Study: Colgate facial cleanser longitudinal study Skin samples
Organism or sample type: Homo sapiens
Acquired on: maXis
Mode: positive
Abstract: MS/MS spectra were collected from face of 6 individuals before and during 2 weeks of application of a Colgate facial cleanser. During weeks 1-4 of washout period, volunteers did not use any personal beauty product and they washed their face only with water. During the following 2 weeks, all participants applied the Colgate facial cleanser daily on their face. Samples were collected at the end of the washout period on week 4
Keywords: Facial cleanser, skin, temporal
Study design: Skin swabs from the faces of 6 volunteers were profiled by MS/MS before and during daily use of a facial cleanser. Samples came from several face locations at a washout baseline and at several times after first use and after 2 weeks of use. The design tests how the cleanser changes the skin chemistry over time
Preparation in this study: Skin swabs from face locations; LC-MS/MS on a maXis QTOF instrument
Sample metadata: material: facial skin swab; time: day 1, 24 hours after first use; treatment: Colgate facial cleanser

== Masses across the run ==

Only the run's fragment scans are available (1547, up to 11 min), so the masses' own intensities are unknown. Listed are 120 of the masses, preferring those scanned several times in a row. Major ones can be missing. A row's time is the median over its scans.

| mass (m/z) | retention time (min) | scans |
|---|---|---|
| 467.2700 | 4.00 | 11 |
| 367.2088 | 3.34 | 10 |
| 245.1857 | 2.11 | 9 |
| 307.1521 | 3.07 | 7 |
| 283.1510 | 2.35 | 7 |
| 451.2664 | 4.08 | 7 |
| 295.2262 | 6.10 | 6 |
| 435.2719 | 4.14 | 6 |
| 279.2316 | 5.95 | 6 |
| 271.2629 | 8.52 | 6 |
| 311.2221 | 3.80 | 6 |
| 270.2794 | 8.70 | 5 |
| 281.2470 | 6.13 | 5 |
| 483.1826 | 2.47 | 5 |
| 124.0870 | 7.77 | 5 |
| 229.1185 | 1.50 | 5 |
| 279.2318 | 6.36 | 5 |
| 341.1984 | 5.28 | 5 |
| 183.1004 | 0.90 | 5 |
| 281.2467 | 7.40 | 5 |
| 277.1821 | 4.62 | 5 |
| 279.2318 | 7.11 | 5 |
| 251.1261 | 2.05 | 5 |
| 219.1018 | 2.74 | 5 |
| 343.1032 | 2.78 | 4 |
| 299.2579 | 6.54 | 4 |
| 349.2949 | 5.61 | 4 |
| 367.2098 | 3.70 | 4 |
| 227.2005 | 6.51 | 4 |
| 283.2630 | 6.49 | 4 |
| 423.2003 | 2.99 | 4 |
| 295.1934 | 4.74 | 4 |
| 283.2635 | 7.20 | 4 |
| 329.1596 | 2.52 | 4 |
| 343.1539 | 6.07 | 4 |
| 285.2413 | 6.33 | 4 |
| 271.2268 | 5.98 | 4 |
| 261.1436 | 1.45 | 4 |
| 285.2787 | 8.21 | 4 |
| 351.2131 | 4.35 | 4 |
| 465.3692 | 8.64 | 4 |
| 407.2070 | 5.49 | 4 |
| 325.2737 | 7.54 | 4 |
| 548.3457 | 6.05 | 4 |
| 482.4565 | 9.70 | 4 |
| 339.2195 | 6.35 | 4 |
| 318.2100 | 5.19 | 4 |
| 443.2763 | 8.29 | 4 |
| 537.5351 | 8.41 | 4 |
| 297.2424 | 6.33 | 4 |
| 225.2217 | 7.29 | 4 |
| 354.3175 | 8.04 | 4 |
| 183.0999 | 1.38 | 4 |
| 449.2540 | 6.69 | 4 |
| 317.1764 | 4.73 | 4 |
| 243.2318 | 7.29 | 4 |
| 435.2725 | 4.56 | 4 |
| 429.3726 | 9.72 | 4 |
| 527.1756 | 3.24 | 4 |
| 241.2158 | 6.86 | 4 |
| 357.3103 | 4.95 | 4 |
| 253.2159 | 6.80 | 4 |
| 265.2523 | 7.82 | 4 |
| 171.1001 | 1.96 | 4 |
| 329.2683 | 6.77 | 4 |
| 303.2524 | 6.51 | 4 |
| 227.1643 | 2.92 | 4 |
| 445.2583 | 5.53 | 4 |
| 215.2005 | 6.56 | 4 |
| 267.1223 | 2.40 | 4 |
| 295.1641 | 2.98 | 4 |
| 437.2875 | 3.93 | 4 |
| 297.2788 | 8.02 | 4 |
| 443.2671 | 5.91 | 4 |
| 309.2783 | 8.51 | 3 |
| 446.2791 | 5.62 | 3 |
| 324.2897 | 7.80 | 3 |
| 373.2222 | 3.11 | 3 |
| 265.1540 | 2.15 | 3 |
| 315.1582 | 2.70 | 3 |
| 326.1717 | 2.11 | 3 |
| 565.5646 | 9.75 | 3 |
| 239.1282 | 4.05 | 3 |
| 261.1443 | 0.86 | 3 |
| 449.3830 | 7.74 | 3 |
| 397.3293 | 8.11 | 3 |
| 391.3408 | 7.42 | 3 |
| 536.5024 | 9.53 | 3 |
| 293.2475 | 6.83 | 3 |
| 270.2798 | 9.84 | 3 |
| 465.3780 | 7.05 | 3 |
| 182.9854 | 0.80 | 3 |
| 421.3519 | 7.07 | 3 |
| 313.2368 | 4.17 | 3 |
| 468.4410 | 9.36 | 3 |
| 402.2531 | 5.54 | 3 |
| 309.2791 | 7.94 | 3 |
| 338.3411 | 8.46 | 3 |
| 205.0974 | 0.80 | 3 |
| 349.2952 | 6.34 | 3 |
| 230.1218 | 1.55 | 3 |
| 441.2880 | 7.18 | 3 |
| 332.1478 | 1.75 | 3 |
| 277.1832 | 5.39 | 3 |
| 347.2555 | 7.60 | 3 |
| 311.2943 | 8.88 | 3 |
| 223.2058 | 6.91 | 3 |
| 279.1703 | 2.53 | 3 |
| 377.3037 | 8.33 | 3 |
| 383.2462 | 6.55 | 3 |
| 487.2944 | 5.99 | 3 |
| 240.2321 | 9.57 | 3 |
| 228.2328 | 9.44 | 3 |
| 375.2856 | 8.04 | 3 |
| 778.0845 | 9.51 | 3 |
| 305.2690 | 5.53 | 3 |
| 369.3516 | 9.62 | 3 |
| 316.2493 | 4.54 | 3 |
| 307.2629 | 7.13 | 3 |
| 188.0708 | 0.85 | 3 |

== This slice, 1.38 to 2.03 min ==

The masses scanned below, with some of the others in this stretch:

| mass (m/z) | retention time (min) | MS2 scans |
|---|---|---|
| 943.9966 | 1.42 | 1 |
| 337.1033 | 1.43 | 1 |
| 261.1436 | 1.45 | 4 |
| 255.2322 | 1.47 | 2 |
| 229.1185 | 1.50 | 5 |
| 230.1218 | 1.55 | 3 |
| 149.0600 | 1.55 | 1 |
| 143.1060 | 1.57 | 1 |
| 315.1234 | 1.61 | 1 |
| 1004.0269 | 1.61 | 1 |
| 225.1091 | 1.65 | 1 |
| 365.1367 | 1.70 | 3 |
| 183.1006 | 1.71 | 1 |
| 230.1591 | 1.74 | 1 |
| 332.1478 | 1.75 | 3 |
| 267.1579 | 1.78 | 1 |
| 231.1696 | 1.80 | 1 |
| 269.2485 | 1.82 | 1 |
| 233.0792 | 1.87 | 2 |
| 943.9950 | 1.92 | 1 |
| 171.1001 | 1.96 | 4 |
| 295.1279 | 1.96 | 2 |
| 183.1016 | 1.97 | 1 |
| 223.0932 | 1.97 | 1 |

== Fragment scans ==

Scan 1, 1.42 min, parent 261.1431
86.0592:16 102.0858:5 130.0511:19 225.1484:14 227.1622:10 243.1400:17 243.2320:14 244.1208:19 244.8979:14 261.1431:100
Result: Ion formula C11H21N2O5+; adduct and structure open. This scan alone may not settle the call.

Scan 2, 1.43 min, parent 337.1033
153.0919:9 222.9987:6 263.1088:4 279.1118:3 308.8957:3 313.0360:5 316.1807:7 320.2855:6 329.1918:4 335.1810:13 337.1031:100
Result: Ion formula C18H18NaO5+; adduct and structure open. Another ion of the same compound would help confirm this.

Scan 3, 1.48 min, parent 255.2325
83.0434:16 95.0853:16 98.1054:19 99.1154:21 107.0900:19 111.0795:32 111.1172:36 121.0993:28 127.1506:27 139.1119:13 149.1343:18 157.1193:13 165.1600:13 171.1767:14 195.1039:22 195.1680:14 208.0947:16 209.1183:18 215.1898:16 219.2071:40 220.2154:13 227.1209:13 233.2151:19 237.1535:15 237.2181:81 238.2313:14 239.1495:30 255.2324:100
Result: Likely formula C16H30O2 ([M+H]+, ion C16H31O2+). Much of the strong signal is not assigned to this ion.

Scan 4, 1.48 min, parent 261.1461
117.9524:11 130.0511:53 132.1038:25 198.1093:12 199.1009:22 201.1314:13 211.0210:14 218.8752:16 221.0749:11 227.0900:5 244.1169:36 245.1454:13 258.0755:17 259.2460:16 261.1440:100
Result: Ion formula C11H21N2O5+; adduct and structure open. This scan alone may not settle the call.

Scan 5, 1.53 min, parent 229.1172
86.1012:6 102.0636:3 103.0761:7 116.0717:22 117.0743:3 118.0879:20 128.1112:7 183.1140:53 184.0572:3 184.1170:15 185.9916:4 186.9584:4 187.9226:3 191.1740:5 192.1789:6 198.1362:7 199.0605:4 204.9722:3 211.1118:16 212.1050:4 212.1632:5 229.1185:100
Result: Ion formula C10H17N2O4+; adduct and structure open. This scan alone may not settle the call.

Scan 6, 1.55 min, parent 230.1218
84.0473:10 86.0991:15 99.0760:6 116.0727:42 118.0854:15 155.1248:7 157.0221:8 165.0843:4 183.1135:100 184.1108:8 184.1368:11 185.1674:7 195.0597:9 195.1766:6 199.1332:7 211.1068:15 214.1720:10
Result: Likely formula C10H16N2O4 ([M+H]+, ion C10H17N2O4+). The selected precursor is its M+1 isotope peak. Estimated probability 0.80.

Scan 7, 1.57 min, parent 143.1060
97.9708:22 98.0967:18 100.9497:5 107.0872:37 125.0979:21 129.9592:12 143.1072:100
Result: Tentative composition C8H15O2+. This scan alone may not settle the call.

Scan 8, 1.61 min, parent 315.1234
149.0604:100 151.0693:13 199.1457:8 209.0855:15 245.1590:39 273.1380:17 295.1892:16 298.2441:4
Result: [M+H]+ of C18H18O5; best candidate, uncertain: Diethylene glycol dibenzoate, O=C(OCCOCCOC(=O)c1ccccc1)c1ccccc1. This scan alone may not settle the call. Estimated probability 0.64.
Chance of each structure for C18H18O5 [M+H]+: Diethylene glycol dibenzoate, O=C(OCCOCCOC(=O)c1ccccc1)c1ccccc1 (64%) | something else (36%)
Assigned peaks: 149.0604 C9H9O2+ (loss of C9H10O3)

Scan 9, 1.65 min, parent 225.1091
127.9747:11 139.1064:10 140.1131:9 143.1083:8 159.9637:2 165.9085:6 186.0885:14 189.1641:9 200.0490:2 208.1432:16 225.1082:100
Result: Ion formula C10H18NaO4+; adduct and structure open. This scan alone may not settle the call.

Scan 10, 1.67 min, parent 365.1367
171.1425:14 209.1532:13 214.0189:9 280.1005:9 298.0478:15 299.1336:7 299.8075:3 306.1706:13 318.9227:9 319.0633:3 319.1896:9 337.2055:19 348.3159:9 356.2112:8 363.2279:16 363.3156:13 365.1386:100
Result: Tentative composition C20H22NaO5+. Another ion of the same compound would help confirm this.

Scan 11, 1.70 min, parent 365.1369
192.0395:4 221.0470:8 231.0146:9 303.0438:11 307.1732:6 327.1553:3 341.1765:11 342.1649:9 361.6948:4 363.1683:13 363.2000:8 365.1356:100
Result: Tentative composition C20H22NaO5+. Another ion of the same compound would help confirm this.

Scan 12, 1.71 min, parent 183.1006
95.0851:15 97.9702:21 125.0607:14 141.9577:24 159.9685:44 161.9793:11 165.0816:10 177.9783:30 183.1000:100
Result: Tentative composition C10H15O3+. This scan alone may not settle the call.

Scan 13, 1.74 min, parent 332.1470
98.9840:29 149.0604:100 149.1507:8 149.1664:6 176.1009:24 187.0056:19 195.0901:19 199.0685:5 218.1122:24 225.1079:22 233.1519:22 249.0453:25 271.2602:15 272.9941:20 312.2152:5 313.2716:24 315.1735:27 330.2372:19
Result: Ion formula C18H22NO5+; adduct and structure open. This scan alone may not settle the call. Much of the strong signal is not assigned to this ion.

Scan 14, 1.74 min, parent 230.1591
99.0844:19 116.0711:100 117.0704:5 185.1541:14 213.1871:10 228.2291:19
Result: Unknown.

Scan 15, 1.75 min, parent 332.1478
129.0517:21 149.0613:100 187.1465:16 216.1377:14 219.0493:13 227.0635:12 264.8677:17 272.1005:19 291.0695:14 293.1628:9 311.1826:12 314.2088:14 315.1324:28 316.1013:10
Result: Tentative composition C18H22NO5+. This scan alone may not settle the call. Much of the strong signal is not assigned to this ion.

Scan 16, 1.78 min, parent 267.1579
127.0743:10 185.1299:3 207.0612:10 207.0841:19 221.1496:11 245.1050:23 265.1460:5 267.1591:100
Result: Tentative composition C15H23O4+. This scan alone may not settle the call.

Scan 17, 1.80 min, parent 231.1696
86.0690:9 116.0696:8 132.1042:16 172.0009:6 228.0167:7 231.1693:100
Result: Ion formula C11H23N2O3+; adduct and structure open. This scan alone may not settle the call.

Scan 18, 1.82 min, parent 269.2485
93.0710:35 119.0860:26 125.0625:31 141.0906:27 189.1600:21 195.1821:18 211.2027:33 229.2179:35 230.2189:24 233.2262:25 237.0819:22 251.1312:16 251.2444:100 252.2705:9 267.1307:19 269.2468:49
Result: Tentative composition C17H33O2+. This scan alone may not settle the call.

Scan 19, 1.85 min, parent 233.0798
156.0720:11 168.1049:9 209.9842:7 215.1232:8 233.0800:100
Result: Tentative composition C11H14NaO4+. This scan alone may not settle the call.

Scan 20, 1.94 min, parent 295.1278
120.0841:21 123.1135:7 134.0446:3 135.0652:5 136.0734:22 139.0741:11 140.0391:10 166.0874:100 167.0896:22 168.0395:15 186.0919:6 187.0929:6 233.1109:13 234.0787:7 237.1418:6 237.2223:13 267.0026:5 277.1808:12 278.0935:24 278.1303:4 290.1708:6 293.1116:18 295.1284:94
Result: Glutamylphenylalanine, NC(CCC(=O)NC(Cc1ccccc1)C(=O)O)C(=O)O or a close isomer (C14H18N2O5, [M+H]+).

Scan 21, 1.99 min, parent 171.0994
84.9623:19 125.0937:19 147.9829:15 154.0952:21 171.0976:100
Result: Likely formula C7H16O3 ([M+Na]+, ion C7H16NaO3+). This scan alone may not settle the call. Estimated probability 0.82.
Chance of each structure for C7H16O3 [M+Na]+: 1-ethoxy-2-(2-methoxyethoxy)ethane, CCOCCOCCOC (33%) | 3-(2-ethoxyethoxy)propan-1-ol, CCOCCOCCCO (3%) | something else (64%)
Assigned peaks: 125.0937 C6H14NaO+ (loss of CH2O2) | 171.0976 C7H16NaO3+ (precursor)

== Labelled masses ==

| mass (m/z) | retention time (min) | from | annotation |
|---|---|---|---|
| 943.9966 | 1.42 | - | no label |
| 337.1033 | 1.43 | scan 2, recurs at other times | probably C18H18NaO5+ (perhaps background, or a peak's tail) |
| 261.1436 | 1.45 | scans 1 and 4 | probably C11H21N2O5+ |
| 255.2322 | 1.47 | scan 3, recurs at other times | probably C16H30O2 [M+H]+ (the spectrum may be mixed) (perhaps background, or a peak's tail) |
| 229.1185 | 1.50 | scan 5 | probably C10H17N2O4+ |
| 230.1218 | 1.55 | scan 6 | perhaps an isotope peak of C10H17N2O4+ |
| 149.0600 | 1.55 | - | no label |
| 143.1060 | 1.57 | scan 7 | tentatively C8H15O2+ |
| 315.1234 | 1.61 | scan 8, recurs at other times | tentatively Diethylene glycol dibenzoate, C18H18O5 [M+H]+, usually a lab contaminant (perhaps background, or a peak's tail) |
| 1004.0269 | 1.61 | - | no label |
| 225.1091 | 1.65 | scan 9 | probably C10H18NaO4+ |
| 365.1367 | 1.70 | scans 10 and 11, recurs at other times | tentatively C20H22NaO5+ (perhaps background, or a peak's tail) |
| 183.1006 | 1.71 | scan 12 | tentatively C10H15O3+ |
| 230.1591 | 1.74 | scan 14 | no label |
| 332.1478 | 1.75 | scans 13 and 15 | probably C18H22NO5+ (the spectrum may be mixed) |
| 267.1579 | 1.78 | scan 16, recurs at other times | tentatively C15H23O4+ (perhaps background, or a peak's tail) |
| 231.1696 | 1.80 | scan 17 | probably C11H23N2O3+ |
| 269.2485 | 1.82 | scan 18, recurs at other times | tentatively C17H33O2+ (perhaps background, or a peak's tail) |
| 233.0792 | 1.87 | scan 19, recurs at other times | tentatively C11H14NaO4+ (perhaps background, or a peak's tail) |
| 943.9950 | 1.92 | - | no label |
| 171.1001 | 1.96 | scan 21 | probably C7H16O3 [M+Na]+ |
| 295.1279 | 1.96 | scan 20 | likely Glutamylphenylalanine or an isomer, C14H18N2O5 [M+H]+ |
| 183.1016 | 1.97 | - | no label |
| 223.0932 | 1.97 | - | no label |